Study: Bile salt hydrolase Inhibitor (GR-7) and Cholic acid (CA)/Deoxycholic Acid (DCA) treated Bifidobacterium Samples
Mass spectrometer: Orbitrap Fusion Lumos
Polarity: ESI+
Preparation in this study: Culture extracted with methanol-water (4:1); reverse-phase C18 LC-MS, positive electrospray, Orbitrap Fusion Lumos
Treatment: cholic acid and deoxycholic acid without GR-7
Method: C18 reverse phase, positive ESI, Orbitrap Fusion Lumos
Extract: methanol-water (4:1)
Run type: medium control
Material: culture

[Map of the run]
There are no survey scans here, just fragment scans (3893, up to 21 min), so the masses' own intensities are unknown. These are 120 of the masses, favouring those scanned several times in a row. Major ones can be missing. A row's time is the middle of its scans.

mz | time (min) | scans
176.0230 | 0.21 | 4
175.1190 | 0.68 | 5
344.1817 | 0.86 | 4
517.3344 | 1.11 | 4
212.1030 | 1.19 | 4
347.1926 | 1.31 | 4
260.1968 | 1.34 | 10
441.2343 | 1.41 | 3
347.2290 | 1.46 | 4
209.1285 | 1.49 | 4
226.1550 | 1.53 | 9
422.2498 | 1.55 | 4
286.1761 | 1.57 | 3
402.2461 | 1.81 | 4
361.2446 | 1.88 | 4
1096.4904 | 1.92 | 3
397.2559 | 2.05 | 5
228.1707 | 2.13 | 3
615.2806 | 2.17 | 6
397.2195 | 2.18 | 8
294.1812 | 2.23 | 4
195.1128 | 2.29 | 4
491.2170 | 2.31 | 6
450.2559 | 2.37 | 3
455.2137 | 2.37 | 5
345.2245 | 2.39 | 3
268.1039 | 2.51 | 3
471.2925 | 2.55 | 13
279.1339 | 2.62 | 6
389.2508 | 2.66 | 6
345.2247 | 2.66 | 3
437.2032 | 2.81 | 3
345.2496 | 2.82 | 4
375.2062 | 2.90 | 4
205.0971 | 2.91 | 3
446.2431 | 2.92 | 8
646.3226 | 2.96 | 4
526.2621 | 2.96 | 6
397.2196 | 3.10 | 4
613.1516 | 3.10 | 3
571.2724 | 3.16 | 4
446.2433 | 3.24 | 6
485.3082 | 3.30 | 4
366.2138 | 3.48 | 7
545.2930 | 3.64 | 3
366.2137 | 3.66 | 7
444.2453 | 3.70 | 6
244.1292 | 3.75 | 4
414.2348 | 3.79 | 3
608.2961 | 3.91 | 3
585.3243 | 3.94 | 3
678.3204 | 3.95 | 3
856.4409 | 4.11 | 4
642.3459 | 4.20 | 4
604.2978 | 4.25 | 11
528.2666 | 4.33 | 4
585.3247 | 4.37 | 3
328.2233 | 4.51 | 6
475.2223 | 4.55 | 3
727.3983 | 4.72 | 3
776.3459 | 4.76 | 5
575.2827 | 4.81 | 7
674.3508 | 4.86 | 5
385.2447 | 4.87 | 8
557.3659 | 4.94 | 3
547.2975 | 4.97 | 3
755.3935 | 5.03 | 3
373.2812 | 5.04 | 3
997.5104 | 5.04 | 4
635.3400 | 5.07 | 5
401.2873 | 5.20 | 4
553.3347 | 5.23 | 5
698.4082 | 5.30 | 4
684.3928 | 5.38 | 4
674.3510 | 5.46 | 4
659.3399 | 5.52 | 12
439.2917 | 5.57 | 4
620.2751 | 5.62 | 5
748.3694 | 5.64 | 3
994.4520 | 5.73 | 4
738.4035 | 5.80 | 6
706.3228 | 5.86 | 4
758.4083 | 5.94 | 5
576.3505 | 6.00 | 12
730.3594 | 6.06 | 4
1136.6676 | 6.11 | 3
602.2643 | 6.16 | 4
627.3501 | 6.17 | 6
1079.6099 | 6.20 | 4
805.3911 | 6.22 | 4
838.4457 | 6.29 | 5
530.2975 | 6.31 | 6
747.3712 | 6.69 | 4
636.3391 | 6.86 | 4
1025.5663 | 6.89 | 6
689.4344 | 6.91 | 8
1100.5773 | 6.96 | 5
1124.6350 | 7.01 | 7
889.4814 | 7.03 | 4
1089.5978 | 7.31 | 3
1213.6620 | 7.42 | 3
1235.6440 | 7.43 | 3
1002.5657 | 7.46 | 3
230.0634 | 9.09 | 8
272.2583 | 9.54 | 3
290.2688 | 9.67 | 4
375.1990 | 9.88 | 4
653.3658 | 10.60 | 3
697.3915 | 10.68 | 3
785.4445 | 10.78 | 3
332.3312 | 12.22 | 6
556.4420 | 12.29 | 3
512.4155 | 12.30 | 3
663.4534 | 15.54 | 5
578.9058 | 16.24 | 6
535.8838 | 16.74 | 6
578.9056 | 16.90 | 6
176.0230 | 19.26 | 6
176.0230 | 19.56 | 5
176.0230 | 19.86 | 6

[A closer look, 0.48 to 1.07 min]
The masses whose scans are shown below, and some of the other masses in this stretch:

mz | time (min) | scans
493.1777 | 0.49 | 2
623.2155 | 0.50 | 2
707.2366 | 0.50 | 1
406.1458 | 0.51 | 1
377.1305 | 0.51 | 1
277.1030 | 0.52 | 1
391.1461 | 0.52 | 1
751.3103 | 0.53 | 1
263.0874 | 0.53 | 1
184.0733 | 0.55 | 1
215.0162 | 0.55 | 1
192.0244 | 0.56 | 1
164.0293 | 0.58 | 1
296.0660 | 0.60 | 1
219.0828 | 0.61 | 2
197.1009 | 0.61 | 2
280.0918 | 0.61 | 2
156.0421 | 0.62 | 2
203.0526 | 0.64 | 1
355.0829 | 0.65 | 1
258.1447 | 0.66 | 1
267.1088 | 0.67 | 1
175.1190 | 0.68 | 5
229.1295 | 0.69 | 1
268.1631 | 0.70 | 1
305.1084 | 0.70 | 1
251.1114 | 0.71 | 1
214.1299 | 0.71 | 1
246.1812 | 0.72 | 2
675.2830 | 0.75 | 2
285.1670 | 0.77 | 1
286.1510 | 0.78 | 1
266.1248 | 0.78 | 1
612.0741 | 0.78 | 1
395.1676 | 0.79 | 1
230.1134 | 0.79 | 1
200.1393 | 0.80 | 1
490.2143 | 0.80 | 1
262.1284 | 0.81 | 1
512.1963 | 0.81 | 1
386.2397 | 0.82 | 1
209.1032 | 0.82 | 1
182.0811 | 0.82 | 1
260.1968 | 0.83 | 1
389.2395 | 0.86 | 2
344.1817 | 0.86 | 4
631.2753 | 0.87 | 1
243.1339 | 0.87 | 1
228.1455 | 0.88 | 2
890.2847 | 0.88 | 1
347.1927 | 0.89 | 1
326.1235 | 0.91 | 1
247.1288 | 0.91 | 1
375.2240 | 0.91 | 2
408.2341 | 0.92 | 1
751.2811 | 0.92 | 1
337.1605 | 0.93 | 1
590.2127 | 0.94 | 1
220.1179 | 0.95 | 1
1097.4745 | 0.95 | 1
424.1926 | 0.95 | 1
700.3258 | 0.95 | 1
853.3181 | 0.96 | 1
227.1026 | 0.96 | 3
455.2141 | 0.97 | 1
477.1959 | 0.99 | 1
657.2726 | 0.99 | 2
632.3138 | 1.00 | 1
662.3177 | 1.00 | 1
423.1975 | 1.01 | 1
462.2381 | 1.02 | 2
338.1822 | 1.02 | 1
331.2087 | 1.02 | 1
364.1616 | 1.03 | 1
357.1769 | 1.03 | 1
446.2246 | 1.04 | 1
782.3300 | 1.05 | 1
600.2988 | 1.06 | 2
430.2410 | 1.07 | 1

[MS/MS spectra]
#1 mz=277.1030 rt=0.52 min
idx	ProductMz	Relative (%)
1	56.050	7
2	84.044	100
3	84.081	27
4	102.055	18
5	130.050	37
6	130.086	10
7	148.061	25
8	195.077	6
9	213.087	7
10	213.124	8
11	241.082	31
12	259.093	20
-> Ion formula C10H17N2O7+; adduct and structure open. Confidence 1.00. Likely class: Carboxylic acids and derivatives.
Assigned peaks: 259.093 = C10H15N2O6+; 241.082 = C10H13N2O5+; 213.087 = C9H13N2O4+; 195.077 = C9H11N2O3+; 148.061 = C5H10NO4+; 130.086 = C6H12NO2+; 130.050 = C5H8NO3+; 102.055 = C4H8NO2+; 84.081 = C5H10N+; 84.044 = C4H6NO+; 56.050 = C3H6N+

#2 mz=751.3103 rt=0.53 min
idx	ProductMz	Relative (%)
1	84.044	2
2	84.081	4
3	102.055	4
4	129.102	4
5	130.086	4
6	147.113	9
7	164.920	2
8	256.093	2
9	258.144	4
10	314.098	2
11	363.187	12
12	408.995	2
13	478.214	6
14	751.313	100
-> Small ions: 147.113 C6H15N2O2+, 130.086 C6H12NO2+, 129.102 C6H13N2O+, 102.055 C4H8NO2+, 84.081 C5H10N+, 84.044 C4H6NO+. Possible markers: 84.081 (lysine or pipecolate immonium), 84.044 (glutamate or glutamine fragment). Tentative formulas, best first: C28H47N8O16+ 0.15.

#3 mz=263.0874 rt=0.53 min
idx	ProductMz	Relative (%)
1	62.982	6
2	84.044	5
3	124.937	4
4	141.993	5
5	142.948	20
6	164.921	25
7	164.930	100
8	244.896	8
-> Ion formula C9H15N2O7+; adduct and structure open. A better scan would help confirm this. Some main peaks are unassigned, so the spectrum may be mixed.

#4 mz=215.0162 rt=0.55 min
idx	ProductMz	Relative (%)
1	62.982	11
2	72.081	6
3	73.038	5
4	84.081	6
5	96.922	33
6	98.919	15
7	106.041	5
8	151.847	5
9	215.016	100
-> Reads as inorganic or metal-containing ion. Confidence 0.80.

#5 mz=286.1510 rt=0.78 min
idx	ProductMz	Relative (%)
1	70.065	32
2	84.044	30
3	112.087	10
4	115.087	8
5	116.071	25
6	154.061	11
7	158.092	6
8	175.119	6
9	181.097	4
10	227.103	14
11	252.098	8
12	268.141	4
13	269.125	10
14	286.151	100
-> Likely formula C11H19N5O4 ([M+H]+, ion C11H20N5O4+). Confidence 0.93. Likely class: Carboxylic acids and derivatives.
Ranked candidates for C11H19N5O4 [M+H]+: NC(N)=NCCCC(NC(=O)C1CCC(=O)N1)C(=O)O (17%); none of these (83%)
Assigned peaks: 286.151 = C11H20N5O4+ precursor; 269.125 = C11H17N4O4+; 268.141 = C11H18N5O3+; 227.103 = C10H15N2O4+; 181.097 = C9H13N2O2+; 175.119 = C6H15N4O2+; 158.092 = C6H12N3O2+; 154.061 = C6H8N3O2+; 116.071 = C5H10NO2+; 115.087 = C5H11N2O+; 112.087 = C5H10N3+; 84.044 = C4H6NO+; 70.065 = C4H8N+

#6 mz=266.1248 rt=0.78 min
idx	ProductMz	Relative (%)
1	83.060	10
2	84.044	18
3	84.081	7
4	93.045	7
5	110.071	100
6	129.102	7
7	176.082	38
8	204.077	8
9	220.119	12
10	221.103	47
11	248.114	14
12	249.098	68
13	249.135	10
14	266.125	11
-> Likely formula C11H15N5O3 ([M+H]+, ion C11H16N5O3+). Confidence 0.86. Likely class: Carboxylic acids and derivatives.
Ranked candidates: NC(=O)CCC1NC(=O)C(Cc2cnc[nH]2)NC1=O as [M+H]+ (in silico) (16%); NC(=O)C(Cc1cnc[nH]1)NC(=O)C1CCC(=O)N1 as [M+H]+ (6%); glutaminylhistidine, NC(=O)CCC(N)C(=O)NC(Cc1cnc[nH]1)C(=O)O as [M+H-H2O]+ (3%); none of these (75%)
Assigned peaks: 266.125 = C11H16N5O3+ precursor; 249.098 = C11H13N4O3+; 248.114 = C11H14N5O2+; 221.103 = C10H13N4O2+; 220.119 = C10H14N5O+; 204.077 = C10H10N3O2+; 176.082 = C9H10N3O+; 129.102 = C6H13N2O+; 110.071 = C5H8N3+; 93.045 = C5H5N2+; 84.081 = C5H10N+; 84.044 = C4H6NO+; 83.060 = C4H7N2+

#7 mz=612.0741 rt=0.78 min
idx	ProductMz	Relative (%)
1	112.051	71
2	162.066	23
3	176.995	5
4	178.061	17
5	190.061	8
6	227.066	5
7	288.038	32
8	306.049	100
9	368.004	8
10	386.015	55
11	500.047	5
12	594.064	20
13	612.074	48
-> Likely formula C18H23N5O15P2 ([M+H]+, ion C18H24N5O15P2+). Confidence 0.97. Likely class: Pyrimidine nucleotides.
Ranked candidates for C18H23N5O15P2 [M+H]+: Nc1ccn(C2OC3COP(=O)(O)OC4C(COP(=O)(O)OC3C2O)OC(n2ccc(=O)[nH]c2=O)C4O)c(=O)n1 (11%); Nc1ccn(C2OC(COP(=O)(O)OC3C(CO)OC(n4ccc(=O)[nH]c4=O)C3O)C3OP(=O)(O)OC32)c(=O)n1 (in silico) (6%); none of these (83%)
Assigned peaks: 612.074 = C18H24N5O15P2+ precursor; 594.064 = C18H22N5O14P2+; 386.015 = C9H14N3O10P2+; 306.049 = C9H13N3O7P+; 288.038 = C9H11N3O6P+; 227.066 = C9H11N2O5+; 178.061 = C8H8N3O2+; 176.995 = C5H6O5P+; 162.066 = C8H8N3O+; 112.051 = C4H6N3O+

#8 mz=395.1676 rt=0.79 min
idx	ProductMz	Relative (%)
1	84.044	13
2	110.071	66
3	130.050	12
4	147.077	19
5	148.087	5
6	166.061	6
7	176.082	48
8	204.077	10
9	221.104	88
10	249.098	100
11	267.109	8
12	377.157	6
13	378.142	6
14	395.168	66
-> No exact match. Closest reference: Thyrotropin releasing hormone, N=C(O)C1CCCN1C(=O)C(Cc1cnc[nH]1)N=C(O)C1CCC(O)=N1 ([M+H]+ 363.1775), shifted by +31.9898 (+O2). So [M+H]+ of C16H22N6O6. Likely change: two more oxygens. Treat the relationship as a lead only.
Assigned peaks: 395.168 = C16H23N6O6+ precursor; 267.109 = C11H15N4O4+; 249.098 = C11H13N4O3+; 221.104 = C10H13N4O2+; 204.077 = C10H10N3O2+; 176.082 = C9H10N3O+; 166.061 = C7H8N3O2+; 148.087 = C8H10N3+; 147.077 = C5H11N2O3+; 110.071 = C5H8N3+; 84.044 = C4H6NO+

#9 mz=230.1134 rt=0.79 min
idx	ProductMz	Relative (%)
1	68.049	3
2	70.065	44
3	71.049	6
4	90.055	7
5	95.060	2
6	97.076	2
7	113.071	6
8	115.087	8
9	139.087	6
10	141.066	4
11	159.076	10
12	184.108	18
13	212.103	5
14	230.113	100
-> Ion formula C9H16N3O4+; adduct and structure open. Confidence 0.99. Likely class: Carboxylic acids and derivatives.
Assigned peaks: 230.113 = C9H16N3O4+ precursor; 212.103 = C9H14N3O3+; 184.108 = C8H14N3O2+; 159.076 = C6H11N2O3+; 141.066 = C6H9N2O2+; 139.087 = C7H11N2O+; 115.087 = C5H11N2O+; 113.071 = C5H9N2O+; 97.076 = C5H9N2+; 95.060 = C5H7N2+; 90.055 = C3H8NO2+; 71.049 = C4H7O+; 70.065 = C4H8N+; 68.049 = C4H6N+

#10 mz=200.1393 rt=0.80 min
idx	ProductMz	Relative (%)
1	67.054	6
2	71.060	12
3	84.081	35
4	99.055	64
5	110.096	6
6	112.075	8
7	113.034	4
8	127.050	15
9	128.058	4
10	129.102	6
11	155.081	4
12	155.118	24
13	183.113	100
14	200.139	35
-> Ion formula C9H18N3O2+; adduct and structure open. Confidence 0.99. Likely class: Carboxylic acids and derivatives. Possibly formed in the source.
Assigned peaks: 200.139 = C9H18N3O2+ precursor; 183.113 = C9H15N2O2+; 155.118 = C8H15N2O+; 155.081 = C7H11N2O2+; 129.102 = C6H13N2O+; 127.050 = C5H7N2O2+; 113.034 = C4H5N2O2+; 112.075 = C6H10NO+; 110.096 = C7H12N+; 99.055 = C4H7N2O+; 84.081 = C5H10N+; 71.060 = C3H7N2+; 67.054 = C5H7+

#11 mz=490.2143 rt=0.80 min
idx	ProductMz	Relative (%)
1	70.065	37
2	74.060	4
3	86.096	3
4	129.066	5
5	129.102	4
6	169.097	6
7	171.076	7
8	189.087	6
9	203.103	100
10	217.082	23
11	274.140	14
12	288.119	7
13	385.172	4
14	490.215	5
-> Likely formula C19H31N5O10 ([M+H]+, ion C19H32N5O10+). Confidence 1.00. Likely class: Polypeptides.
Assigned peaks: 490.215 = C19H32N5O10+ precursor; 288.119 = C11H18N3O6+; 274.140 = C11H20N3O5+; 217.082 = C8H13N2O5+; 203.103 = C8H15N2O4+; 189.087 = C7H13N2O4+; 171.076 = C7H11N2O3+; 169.097 = C8H13N2O2+; 129.102 = C6H13N2O+; 129.066 = C5H9N2O2+; 74.060 = C3H8NO+; 70.065 = C4H8N+

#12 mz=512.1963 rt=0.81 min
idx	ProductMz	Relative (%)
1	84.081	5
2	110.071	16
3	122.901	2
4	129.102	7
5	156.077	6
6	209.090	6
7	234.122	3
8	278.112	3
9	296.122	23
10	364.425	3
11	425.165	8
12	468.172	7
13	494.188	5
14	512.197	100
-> Appears at about the same time as scan 11, and the two masses fit one molecule, C19H31N5O10, as [M+H]+ there and [M+Na]+ here. So this ion is probably C19H31N5NaO10+.
Assigned peaks: 512.197 = C19H31N5NaO10+ precursor; 296.122 = C11H19N3NaO5+; 278.112 = C11H17N3NaO4+; 234.122 = C10H17N3NaO2+; 209.090 = C8H14N2NaO3+; 156.077 = C6H10N3O2+; 129.102 = C6H13N2O+; 110.071 = C5H8N3+; 84.081 = C5H10N+

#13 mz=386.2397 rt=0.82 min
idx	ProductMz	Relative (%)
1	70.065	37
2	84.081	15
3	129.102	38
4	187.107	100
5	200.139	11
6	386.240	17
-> Likely formula C17H31N5O5 ([M+H]+, ion C17H32N5O5+). Confidence 1.00. Likely class: Polypeptides.
Ranked candidates for C17H31N5O5 [M+H]+: CC(NC(=O)C1CCCN1C(=O)C(C)NC(=O)C(N)CCCCN)C(=O)O (in silico) (14%); CC(N)C(=O)NC(CCCCN)C(=O)N1CCCC1C(=O)NC(C)C(=O)O (in silico) (3%); none of these (83%)
Assigned peaks: 386.240 = C17H32N5O5+ precursor; 200.139 = C9H18N3O2+; 187.107 = C8H15N2O3+; 129.102 = C6H13N2O+; 84.081 = C5H10N+; 70.065 = C4H8N+

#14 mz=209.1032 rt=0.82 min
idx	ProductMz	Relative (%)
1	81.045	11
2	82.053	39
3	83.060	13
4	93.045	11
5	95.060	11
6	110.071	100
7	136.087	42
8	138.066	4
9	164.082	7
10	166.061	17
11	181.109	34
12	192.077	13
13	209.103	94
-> Ion formula C9H13N4O2+; adduct and structure open. Confidence 1.00. Likely class: Carboxylic acids and derivatives.
Assigned peaks: 209.103 = C9H13N4O2+ precursor; 192.077 = C9H10N3O2+; 181.109 = C8H13N4O+; 166.061 = C7H8N3O2+; 164.082 = C8H10N3O+; 136.087 = C7H10N3+; 110.071 = C5H8N3+; 95.060 = C5H7N2+; 93.045 = C5H5N2+; 83.060 = C4H7N2+; 81.045 = C4H5N2+

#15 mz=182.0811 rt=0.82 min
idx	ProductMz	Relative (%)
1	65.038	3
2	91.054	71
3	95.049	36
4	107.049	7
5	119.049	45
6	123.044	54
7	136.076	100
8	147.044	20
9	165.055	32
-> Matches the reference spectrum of Tyrosine. Formula C9H11NO3, ion [M+H]+, structure NC(Cc1ccc(O)cc1)C(=O)O. Compound class: Carboxylic acids and derivatives.
Assigned peaks: 165.055 = C9H9O3+; 147.044 = C9H7O2+; 136.076 = C8H10NO+; 123.044 = C7H7O2+; 119.049 = C8H7O+; 107.049 = C7H7O+; 95.049 = C6H7O+; 91.054 = C7H7+; 65.038 = C5H5+

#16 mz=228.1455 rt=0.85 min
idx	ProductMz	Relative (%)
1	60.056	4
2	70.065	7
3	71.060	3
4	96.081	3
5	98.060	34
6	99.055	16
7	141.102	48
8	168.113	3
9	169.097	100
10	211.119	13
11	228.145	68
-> Likely formula C9H17N5O2 ([M+H]+, ion C9H18N5O2+). Confidence 0.98. Likely class: Carboxylic acids and derivatives.
Ranked candidates for C9H17N5O2 [M+H]+: CC1NC(=O)C(CCCNC(=N)N)NC1=O (in silico) (15%); none of these (85%)
Assigned peaks: 228.145 = C9H18N5O2+ precursor; 211.119 = C9H15N4O2+; 169.097 = C8H13N2O2+; 141.102 = C7H13N2O+; 99.055 = C4H7N2O+; 98.060 = C5H8NO+; 70.065 = C4H8N+

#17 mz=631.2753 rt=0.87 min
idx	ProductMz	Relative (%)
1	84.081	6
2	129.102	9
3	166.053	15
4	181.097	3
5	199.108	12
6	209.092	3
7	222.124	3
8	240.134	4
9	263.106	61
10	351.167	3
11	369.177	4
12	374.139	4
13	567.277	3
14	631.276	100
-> Likely formula C26H42N6O10S ([M+H]+, ion C26H43N6O10S+). Confidence 0.92.
Ranked candidates for C26H42N6O10S [M+H]+: CS(=O)CCC(NC(=O)C1CCCN1C(=O)C(CCC(=O)O)NC(=O)C(CCCCN)NC(=O)C1CCC(=O)N1)C(=O)O (in silico) (21%); none of these (79%)
Assigned peaks: 631.276 = C26H43N6O10S+ precursor; 567.277 = C25H39N6O9+; 369.177 = C16H25N4O6+; 351.167 = C16H23N4O5+; 240.134 = C11H18N3O3+; 222.124 = C11H16N3O2+; 209.092 = C10H13N2O3+; 199.108 = C9H15N2O3+; 181.097 = C9H13N2O2+; 166.053 = C5H12NO3S+; 129.102 = C6H13N2O+; 84.081 = C5H10N+

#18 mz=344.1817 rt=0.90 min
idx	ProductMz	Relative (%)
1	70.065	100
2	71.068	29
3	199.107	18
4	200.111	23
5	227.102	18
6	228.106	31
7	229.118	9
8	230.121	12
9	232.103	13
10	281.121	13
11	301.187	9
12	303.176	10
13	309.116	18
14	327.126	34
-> Likely formula C15H25N3O6 ([M+H]+, ion C15H26N3O6+).

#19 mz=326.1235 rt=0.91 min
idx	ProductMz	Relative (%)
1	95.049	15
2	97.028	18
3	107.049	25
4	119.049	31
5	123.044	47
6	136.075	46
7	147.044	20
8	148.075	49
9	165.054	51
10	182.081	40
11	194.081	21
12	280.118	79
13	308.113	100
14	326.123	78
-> [M+H-H2O]+ of C15H21NO8; probably N-Fructosyl tyrosine, O=C(O)C(Cc1ccc(O)cc1)NCC1(O)OC(CO)C(O)C1O or a near isomer. Confidence 0.72. Likely class: Carboxylic acids and derivatives.
Ranked candidates for C15H21NO8 [M+H-H2O]+: N-Fructosyl tyrosine, O=C(O)C(Cc1ccc(O)cc1)NCC1(O)OC(CO)C(O)C1O (25%); N-(1-deoxy-fructopyranos-1-yl)-tyrosine betaine, O=C(O)C(Cc1ccc(O)cc1)NCC1(O)OCC(O)C(O)C1O (12%); O=C(O)C(Cc1ccc(O)cc1)NCC(=O)C(O)C(O)C(O)CO (8%); O=C(O)C(Cc1ccc(O)cc1)NC1(CO)OC(CO)C(O)C1O (7%); none of these (48%)
Assigned peaks: 326.123 = C15H20NO7+ precursor; 308.113 = C15H18NO6+; 280.118 = C14H18NO5+; 194.081 = C10H12NO3+; 182.081 = C9H12NO3+; 165.054 = C9H9O3+; 148.075 = C9H10NO+; 147.044 = C9H7O2+; 136.075 = C8H10NO+; 123.044 = C7H7O2+; 119.049 = C8H7O+; 107.049 = C7H7O+; 97.028 = C5H5O2+; 95.049 = C6H7O+

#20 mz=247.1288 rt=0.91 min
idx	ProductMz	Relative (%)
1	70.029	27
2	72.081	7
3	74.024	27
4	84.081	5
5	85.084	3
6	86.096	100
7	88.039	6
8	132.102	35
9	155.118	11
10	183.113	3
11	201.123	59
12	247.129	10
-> Likely formula C10H18N2O5 ([M+H]+, ion C10H19N2O5+). Confidence 0.99.
Ranked candidates for C10H18N2O5 [M+H]+: beta-Aspartylleucine, CC(C)CC(NC(=O)CC(N)C(=O)O)C(=O)O (43%); Asp-Ile, CCC(C)C(NC(=O)C(N)CC(=O)O)C(=O)O (3%); none of these (54%)
Assigned peaks: 247.129 = C10H19N2O5+ precursor; 201.123 = C9H17N2O3+; 155.118 = C8H15N2O+; 132.102 = C6H14NO2+; 88.039 = C3H6NO2+; 86.096 = C5H12N+; 84.081 = C5H10N+; 74.024 = C2H4NO2+; 72.081 = C4H10N+; 70.029 = C3H4NO+

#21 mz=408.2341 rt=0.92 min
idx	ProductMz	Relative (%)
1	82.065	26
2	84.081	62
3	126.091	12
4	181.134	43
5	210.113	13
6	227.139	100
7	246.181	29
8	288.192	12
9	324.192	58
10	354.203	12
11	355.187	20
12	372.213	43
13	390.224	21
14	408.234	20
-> Likely formula C17H33N3O8 ([M+H]+, ion C17H34N3O8+). Confidence 0.97. Likely class: Carboxylic acids and derivatives.
Ranked candidates for C17H33N3O8 [M+H]+: CC(C)C(NC(=O)C(N)CCCCNCC(=O)C(O)C(O)C(O)CO)C(=O)O (in silico) (13%); none of these (87%)
Assigned peaks: 408.234 = C17H34N3O8+ precursor; 390.224 = C17H32N3O7+; 372.213 = C17H30N3O6+; 355.187 = C17H27N2O6+; 354.203 = C17H28N3O5+; 324.192 = C16H26N3O4+; 288.192 = C13H26N3O4+; 246.181 = C11H24N3O3+; 227.139 = C11H19N2O3+; 210.113 = C11H16NO3+; 181.134 = C10H17N2O+; 126.091 = C7H12NO+; 84.081 = C5H10N+; 82.065 = C5H8N+

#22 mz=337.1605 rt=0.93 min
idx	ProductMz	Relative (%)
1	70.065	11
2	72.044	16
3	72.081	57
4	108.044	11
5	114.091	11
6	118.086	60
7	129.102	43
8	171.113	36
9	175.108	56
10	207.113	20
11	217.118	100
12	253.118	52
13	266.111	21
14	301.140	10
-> Likely formula C13H24N2O8 ([M+H]+, ion C13H25N2O8+). Confidence 0.98. Likely class: Carboxylic acids and derivatives.
Ranked candidates for C13H24N2O8 [M+H]+: CC(C)C(NC(=O)CNC1OC(CO)C(O)C(O)C1O)C(=O)O (in silico) (8%); CC(C)C(NC(=O)CNC(C=O)C(O)C(O)C(O)CO)C(=O)O (in silico) (3%); CC(C)C(NC(=O)CNC1C(O)OC(CO)C(O)C1O)C(=O)O (in silico) (3%); none of these (86%)
Assigned peaks: 301.140 = C13H21N2O6+; 253.118 = C12H17N2O4+; 217.118 = C9H17N2O4+; 207.113 = C11H15N2O2+; 175.108 = C7H15N2O3+; 171.113 = C8H15N2O2+; 129.102 = C6H13N2O+; 118.086 = C5H12NO2+; 114.091 = C6H12NO+; 108.044 = C6H6NO+; 72.081 = C4H10N+; 72.044 = C3H6NO+; 70.065 = C4H8N+

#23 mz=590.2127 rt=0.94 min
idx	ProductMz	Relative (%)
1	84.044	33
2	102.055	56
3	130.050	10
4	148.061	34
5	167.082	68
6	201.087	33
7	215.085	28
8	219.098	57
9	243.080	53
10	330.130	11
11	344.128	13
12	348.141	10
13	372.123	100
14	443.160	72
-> Likely formula C23H35N5O11S ([M+H]+, ion C23H36N5O11S+). Confidence 0.98. Likely class: Polypeptides.
Ranked candidates for C23H35N5O11S [M+H]+: CSCCC(NC(=O)C1CCC(=O)N1)C(=O)NC(CCC(=O)O)C(=O)NC(C)C(=O)NC(CCC(=O)O)C(=O)O (in silico) (23%); none of these (77%)
Assigned peaks: 443.160 = C18H27N4O7S+; 219.098 = C8H15N2O5+; 201.087 = C8H13N2O4+; 167.082 = C8H11N2O2+; 148.061 = C5H10NO4+; 130.050 = C5H8NO3+; 102.055 = C4H8NO2+; 84.044 = C4H6NO+

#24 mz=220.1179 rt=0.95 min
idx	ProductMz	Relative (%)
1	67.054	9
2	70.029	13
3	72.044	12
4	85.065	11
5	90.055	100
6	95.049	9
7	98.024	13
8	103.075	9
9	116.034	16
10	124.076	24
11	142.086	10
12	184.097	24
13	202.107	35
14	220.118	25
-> C9H17NO5, seen as [M+H]+. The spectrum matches pantothenic acid, CC(C)(CO)C(O)C(=O)NCCC(=O)O (MSI level 2). Class: Organic oxygen compounds > Organooxygen compounds.
Assigned peaks: 220.118 = C9H18NO5+ precursor; 202.107 = C9H16NO4+; 184.097 = C9H14NO3+; 142.086 = C7H12NO2+; 124.076 = C7H10NO+; 116.034 = C4H6NO3+ (*C(=O)NCCC(=O)O); 103.075 = C5H11O2+ (*C(O)C(C)(C)CO); 98.024 = C4H4NO2+; 95.049 = C6H7O+; 90.055 = C3H8NO2+; 85.065 = C5H9O+; 72.044 = C3H6NO+; 70.029 = C3H4NO+; 67.054 = C5H7+

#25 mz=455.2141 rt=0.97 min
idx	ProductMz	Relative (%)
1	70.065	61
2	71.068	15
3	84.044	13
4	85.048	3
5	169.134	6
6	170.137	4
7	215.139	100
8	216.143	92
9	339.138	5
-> Likely formula C20H30N4O8 ([M+H]+, ion C20H31N4O8+). Confidence 0.96. Likely class: Polypeptides.
Ranked candidates: CC(C)C(NC(=O)C1CCCN1C(=O)C(CCC(=O)O)NC(=O)C1CCC(=O)N1)C(=O)O as [M+H]+ (in silico) (14%); CC(C)C(NC(=O)C1CCCN1C(=O)C(CCC(=O)O)NC(=O)C(N)CCC(=O)O)C(=O)O as [M+H-H2O]+ (in silico) (6%); none of these (80%)
Assigned peaks: 215.139 = C10H19N2O3+; 169.134 = C9H17N2O+; 84.044 = C4H6NO+; 70.065 = C4H8N+

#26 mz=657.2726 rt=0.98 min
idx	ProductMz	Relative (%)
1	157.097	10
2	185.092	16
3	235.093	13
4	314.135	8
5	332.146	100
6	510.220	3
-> Likely formula C27H40N6O13 ([M+H]+, ion C27H41N6O13+). Confidence 0.95. Likely class: Peptidomimetics.
Ranked candidates for C27H40N6O13 [M+H]+: CC(C)C(NC(=O)C(CC(=O)O)NC(=O)C1CCC(=O)N1)C(=O)N1CCCC1C(=O)NC(CO)C(=O)NC(CCC(=O)O)C(=O)O (in silico) (22%); none of these (78%)
Assigned peaks: 332.146 = C13H22N3O7+; 314.135 = C13H20N3O6+; 185.092 = C8H13N2O3+; 157.097 = C7H13N2O2+

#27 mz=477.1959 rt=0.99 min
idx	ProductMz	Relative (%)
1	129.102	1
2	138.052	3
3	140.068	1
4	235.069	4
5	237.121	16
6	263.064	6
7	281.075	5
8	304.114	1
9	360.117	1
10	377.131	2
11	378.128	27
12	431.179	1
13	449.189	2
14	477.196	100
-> Comes out with scan 25, and the two masses fit one molecule, C20H30N4O8, as [M+H]+ there and [M+Na]+ here. That would make the ion C20H30N4NaO8+.
Ranked candidates for C20H30N4O8 [M+Na]+: CC(C)C(NC(=O)C1CCCN1C(=O)C(CCC(=O)O)NC(=O)C1CCC(=O)N1)C(=O)O (in silico) (21%); none of these (79%)
Assigned peaks: 477.196 = C20H30N4NaO8+ precursor; 378.128 = C15H21N3NaO7+; 377.131 = C16H22N2NaO7+; 360.117 = C15H19N3NaO6+; 281.075 = C10H14N2NaO6+; 263.064 = C10H12N2NaO5+; 237.121 = C10H18N2NaO3+; 235.069 = C9H12N2NaO4+; 140.068 = C5H11NNaO2+; 138.052 = C5H9NNaO2+

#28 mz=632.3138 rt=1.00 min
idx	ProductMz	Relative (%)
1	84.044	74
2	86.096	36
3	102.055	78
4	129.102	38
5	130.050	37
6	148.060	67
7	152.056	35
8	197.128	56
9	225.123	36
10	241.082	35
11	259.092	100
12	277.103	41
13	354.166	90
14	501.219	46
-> Tentative composition C27H46N5O12+. Confidence 0.59.
Assigned peaks: 501.219 = C21H33N4O10+; 354.166 = C16H24N3O6+; 277.103 = C10H17N2O7+; 259.092 = C10H15N2O6+; 241.082 = C10H13N2O5+; 225.123 = C11H17N2O3+; 197.128 = C10H17N2O2+; 152.056 = C5H6N5O+; 148.060 = C5H10NO4+; 130.050 = C5H8NO3+; 129.102 = C6H13N2O+; 102.055 = C4H8NO2+; 86.096 = C5H12N+; 84.044 = C4H6NO+

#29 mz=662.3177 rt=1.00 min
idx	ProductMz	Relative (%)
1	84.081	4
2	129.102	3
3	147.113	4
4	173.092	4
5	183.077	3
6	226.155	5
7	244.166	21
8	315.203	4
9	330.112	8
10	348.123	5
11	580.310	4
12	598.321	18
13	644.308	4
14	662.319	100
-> Likely formula C27H47N7O10S ([M+H]+, ion C27H48N7O10S+). Confidence 0.94. Likely class: Polypeptides.
Ranked candidates for C27H47N7O10S [M+H]+: CC(NC(=O)C(N)CCC(=O)O)C(=O)NC(CCS(C)=O)C(=O)NC(C)C(=O)N1CCCC1C(=O)NC(CCCCN)C(=O)O (in silico) (17%); none of these (83%)
Assigned peaks: 662.319 = C27H48N7O10S+ precursor; 644.308 = C27H46N7O9S+; 580.310 = C23H46N7O8S+; 244.166 = C11H22N3O3+; 226.155 = C11H20N3O2+; 183.077 = C8H11N2O3+; 173.092 = C7H13N2O3+; 147.113 = C6H15N2O2+; 129.102 = C6H13N2O+; 84.081 = C5H10N+

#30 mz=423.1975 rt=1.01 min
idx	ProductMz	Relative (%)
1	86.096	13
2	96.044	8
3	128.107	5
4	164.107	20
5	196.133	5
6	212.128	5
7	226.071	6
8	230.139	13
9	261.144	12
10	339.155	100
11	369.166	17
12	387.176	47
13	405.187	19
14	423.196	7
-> Likely formula C17H30N2O10 ([M+H]+, ion C17H31N2O10+). Confidence 0.99. Likely class: Carboxylic acids and derivatives.
Ranked candidates for C17H30N2O10 [M+H]+: CC(C)CC(NCC(=O)C(O)C(O)C(O)CO)C(=O)NC(CCC(=O)O)C(=O)O (in silico) (14%); N-Fructosyl isoleucylglutamate, CCC(C)C(NCC1(O)OCC(O)C(O)C1O)C(=O)NC(CCC(=O)O)C(=O)O (5%); CCC(C)C(NCC(=O)C(O)C(O)C(O)CO)C(=O)NC(CCC(=O)O)C(=O)O (in silico) (3%); none of these (78%)
Assigned peaks: 423.196 = C17H31N2O10+ precursor; 405.187 = C17H29N2O9+; 387.176 = C17H27N2O8+; 369.166 = C17H25N2O7+; 339.155 = C16H23N2O6+; 261.144 = C11H21N2O5+; 230.139 = C11H20NO4+; 226.071 = C10H12NO5+; 212.128 = C11H18NO3+; 196.133 = C11H18NO2+; 164.107 = C10H14NO+; 128.107 = C7H14NO+; 96.044 = C5H6NO+; 86.096 = C5H12N+

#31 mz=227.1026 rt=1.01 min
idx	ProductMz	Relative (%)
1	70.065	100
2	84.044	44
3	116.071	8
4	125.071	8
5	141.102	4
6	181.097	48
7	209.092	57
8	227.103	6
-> [M+H]+ of C10H14N2O4; a weak lead is Cyclo(Pro-Glu), O=C(O)CCC1NC(=O)C2CCCN2C1=O or something close to it. Confidence 0.63. Likely class: Carboxylic acids and derivatives.
Assigned peaks: 227.103 = C10H15N2O4+ precursor; 209.092 = C10H13N2O3+; 181.097 = C9H13N2O2+; 141.102 = C7H13N2O+; 125.071 = C6H9N2O+; 116.071 = C5H10NO2+; 84.044 = C4H6NO+; 70.065 = C4H8N+

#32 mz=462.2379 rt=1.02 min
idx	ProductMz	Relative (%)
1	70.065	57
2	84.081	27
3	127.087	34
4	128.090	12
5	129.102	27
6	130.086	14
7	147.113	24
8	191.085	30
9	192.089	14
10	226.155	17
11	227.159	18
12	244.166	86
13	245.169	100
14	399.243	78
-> Likely formula C19H35N5O6S ([M+H]+, ion C19H36N5O6S+). Confidence 0.93. Likely class: Polypeptides.
Assigned peaks: 244.166 = C11H22N3O3+; 226.155 = C11H20N3O2+; 147.113 = C6H15N2O2+; 130.086 = C6H12NO2+; 129.102 = C6H13N2O+; 127.087 = C6H11N2O+; 84.081 = C5H10N+; 70.065 = C4H8N+

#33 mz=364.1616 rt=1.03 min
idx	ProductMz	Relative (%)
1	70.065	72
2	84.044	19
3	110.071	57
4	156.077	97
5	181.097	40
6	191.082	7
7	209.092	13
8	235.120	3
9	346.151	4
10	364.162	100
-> Likely formula C16H21N5O5 ([M+H]+, ion C16H22N5O5+). Confidence 0.91. Likely class: Polypeptides.
Ranked candidates: O=C1CCC(C(=O)N2CCCC2C(=O)NC(Cc2cnc[nH]2)C(=O)O)N1 as [M+H]+ (in silico) (17%); NC(CCC(=O)O)C(=O)N1CCCC1C(=O)NC(Cc1cnc[nH]1)C(=O)O as [M+H-H2O]+ (8%); O=C1CCC(C(=O)NC(CC2C=NC=N2)C(=O)N2CCCC2C(=O)O)N1 as [M+H]+ (3%); none of these (72%)
Assigned peaks: 364.162 = C16H22N5O5+ precursor; 209.092 = C10H13N2O3+; 191.082 = C10H11N2O2+; 181.097 = C9H13N2O2+; 156.077 = C6H10N3O2+; 110.071 = C5H8N3+; 84.044 = C4H6NO+; 70.065 = C4H8N+

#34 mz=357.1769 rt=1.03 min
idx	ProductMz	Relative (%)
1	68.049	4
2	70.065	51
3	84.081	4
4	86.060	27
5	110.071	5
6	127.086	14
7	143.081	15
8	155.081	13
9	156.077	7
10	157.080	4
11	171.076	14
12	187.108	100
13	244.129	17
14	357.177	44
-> Likely formula C15H24N4O6 ([M+H]+, ion C15H25N4O6+). Confidence 0.96.
Ranked candidates for C15H24N4O6 [M+H]+: CC(NC(=O)C1CCCN1C(=O)CNC(=O)C1CC(O)CN1)C(=O)O (in silico) (18%); none of these (82%)
Assigned peaks: 357.177 = C15H25N4O6+ precursor; 244.129 = C10H18N3O4+; 187.108 = C8H15N2O3+; 171.076 = C7H11N2O3+; 156.077 = C6H10N3O2+; 155.081 = C7H11N2O2+; 143.081 = C6H11N2O2+; 127.086 = C6H11N2O+; 110.071 = C5H8N3+; 86.060 = C4H8NO+; 70.065 = C4H8N+; 68.049 = C4H6N+

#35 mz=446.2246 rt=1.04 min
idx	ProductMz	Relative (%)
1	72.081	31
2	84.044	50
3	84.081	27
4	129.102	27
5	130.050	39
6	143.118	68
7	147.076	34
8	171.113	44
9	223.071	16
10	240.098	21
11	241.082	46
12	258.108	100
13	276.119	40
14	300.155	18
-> Likely formula C18H31N5O8 ([M+H]+, ion C18H32N5O8+). Confidence 0.94.
Assigned peaks: 300.155 = C13H22N3O5+; 276.119 = C10H18N3O6+; 258.108 = C10H16N3O5+; 241.082 = C10H13N2O5+; 240.098 = C10H14N3O4+; 223.071 = C10H11N2O4+; 171.113 = C8H15N2O2+; 147.076 = C5H11N2O3+; 143.118 = C7H15N2O+; 130.050 = C5H8NO3+; 129.102 = C6H13N2O+; 84.081 = C5H10N+; 84.044 = C4H6NO+; 72.081 = C4H10N+

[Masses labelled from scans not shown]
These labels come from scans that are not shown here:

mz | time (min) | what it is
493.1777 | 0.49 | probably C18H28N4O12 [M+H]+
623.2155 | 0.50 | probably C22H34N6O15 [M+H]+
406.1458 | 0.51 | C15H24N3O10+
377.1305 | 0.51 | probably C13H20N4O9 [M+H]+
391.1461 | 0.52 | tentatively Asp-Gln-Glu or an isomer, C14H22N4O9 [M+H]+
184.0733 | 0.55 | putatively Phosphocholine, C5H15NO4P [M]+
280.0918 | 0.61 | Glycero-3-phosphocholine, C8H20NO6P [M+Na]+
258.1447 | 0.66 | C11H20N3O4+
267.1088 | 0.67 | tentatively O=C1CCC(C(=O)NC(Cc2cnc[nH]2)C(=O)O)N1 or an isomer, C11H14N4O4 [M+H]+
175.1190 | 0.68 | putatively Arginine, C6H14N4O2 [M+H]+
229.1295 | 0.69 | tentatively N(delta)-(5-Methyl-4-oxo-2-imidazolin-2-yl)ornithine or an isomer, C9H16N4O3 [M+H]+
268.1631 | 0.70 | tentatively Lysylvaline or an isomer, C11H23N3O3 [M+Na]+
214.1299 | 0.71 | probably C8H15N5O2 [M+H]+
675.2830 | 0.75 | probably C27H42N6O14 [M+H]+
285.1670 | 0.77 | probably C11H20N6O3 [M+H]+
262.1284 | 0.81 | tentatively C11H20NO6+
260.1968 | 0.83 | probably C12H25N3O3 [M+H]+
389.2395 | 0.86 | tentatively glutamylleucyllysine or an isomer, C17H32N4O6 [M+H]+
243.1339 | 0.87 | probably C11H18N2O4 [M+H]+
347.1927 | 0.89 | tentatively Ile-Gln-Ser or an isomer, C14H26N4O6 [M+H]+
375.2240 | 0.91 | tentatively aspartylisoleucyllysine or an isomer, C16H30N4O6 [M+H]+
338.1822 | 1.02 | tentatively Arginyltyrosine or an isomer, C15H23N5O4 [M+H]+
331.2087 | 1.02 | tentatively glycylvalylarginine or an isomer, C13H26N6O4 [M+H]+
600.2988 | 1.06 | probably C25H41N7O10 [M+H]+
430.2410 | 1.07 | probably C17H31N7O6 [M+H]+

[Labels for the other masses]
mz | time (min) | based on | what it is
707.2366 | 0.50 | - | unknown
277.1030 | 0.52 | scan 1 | C10H17N2O7+
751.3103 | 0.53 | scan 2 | unknown
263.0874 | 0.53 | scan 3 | probably C9H15N2O7+ (the spectrum may be mixed)
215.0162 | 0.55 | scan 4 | probably an inorganic or metal-containing ion
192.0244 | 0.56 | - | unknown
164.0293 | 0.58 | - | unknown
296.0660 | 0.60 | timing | probably [M+K]+ of the molecule that gives 280.0918 (Glycero-3-phosphocholine)
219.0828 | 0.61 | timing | probably [M+2Na-H]+ of the molecule that gives 175.1190 (putatively Arginine)
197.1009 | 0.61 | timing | probably [M+Na]+ of the molecule that gives 175.1190 (putatively Arginine)
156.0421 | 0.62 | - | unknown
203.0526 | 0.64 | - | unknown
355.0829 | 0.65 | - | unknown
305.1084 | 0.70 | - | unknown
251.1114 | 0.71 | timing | probably [M+Na]+ of the molecule that gives 229.1295 (C9H16N4O3)
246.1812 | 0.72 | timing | probably [M+H]+ of the molecule that gives 268.1631 (tentatively Lysylvaline or an isomer)
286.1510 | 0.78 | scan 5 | probably C11H19N5O4 [M+H]+
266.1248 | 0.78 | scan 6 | probably C11H15N5O3 [M+H]+
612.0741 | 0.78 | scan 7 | probably C18H23N5O15P2 [M+H]+
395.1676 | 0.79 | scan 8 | probably C16H22N6O6 [M+H]+
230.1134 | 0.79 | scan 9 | C9H16N3O4+
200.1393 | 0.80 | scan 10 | C9H18N3O2+
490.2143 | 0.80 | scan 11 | probably C19H31N5O10 [M+H]+
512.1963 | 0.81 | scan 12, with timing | probably [M+Na]+ of the molecule that gives 490.2143 (C19H31N5O10)
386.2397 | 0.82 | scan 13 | probably C17H31N5O5 [M+H]+
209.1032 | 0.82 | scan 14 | C9H13N4O2+
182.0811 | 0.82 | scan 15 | putatively Tyrosine, C9H11NO3 [M+H]+
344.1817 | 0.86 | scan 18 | probably C15H25N3O6 [M+H]+
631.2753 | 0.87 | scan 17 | probably C26H42N6O10S [M+H]+
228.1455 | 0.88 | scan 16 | probably C9H17N5O2 [M+H]+
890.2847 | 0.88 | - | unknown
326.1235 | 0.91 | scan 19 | likely N-Fructosyl tyrosine or an isomer, C15H21NO8 [M+H-H2O]+
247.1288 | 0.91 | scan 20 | probably C10H18N2O5 [M+H]+
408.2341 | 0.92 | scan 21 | probably C17H33N3O8 [M+H]+
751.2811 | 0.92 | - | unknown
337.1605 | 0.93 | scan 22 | probably C13H24N2O8 [M+H]+
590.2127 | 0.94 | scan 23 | probably C23H35N5O11S [M+H]+
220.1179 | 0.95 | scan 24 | putatively pantothenic acid, C9H17NO5 [M+H]+
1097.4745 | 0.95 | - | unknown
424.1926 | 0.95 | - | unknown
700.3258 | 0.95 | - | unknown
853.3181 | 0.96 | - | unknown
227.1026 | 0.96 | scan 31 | tentatively Cyclo(Pro-Glu) or an isomer, C10H14N2O4 [M+H]+
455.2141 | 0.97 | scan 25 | probably C20H30N4O8 [M+H]+
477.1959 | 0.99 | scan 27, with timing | probably [M+Na]+ of the molecule that gives 455.2141 (C20H30N4O8)
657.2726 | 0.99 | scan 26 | probably C27H40N6O13 [M+H]+
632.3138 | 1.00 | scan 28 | tentatively C27H46N5O12+
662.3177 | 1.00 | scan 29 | probably C27H47N7O10S [M+H]+
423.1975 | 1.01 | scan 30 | probably C17H30N2O10 [M+H]+
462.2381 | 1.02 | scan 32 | probably C19H35N5O6S [M+H]+
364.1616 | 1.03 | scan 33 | probably C16H21N5O5 [M+H]+
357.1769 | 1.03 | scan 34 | probably C15H24N4O6 [M+H]+
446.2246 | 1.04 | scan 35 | probably C18H31N5O8 [M+H]+
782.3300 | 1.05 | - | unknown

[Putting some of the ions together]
- At 0.61 min, 2 masses probably come from one molecule, Glycero-3-phosphocholine (C8H20NO6P): 280.0918 [M+Na]+ and 296.0660 [M+K]+.
- At 0.68 min, 3 masses probably come from one molecule, putatively Arginine (C6H14N4O2): 175.1190 [M+H]+, 197.1009 [M+Na]+ and 219.0828 [M+2Na-H]+.
- At 0.69 min, 2 masses probably come from one molecule, tentatively N(delta)-(5-Methyl-4-oxo-2-imidazolin-2-yl)ornithine or an isomer (C9H16N4O3): 229.1295 [M+H]+ and 251.1114 [M+Na]+.
- At 0.70 min, 2 masses probably come from one molecule, tentatively Lysylvaline or an isomer (C11H23N3O3): 268.1631 [M+Na]+ and 246.1812 [M+H]+.
- At 0.80 min, 2 masses probably come from one molecule, C19H31N5O10: 490.2143 [M+H]+ and 512.1963 [M+Na]+.
- At 0.97 min, 2 masses probably come from one molecule, C20H30N4O8: 455.2141 [M+H]+ and 477.1959 [M+Na]+.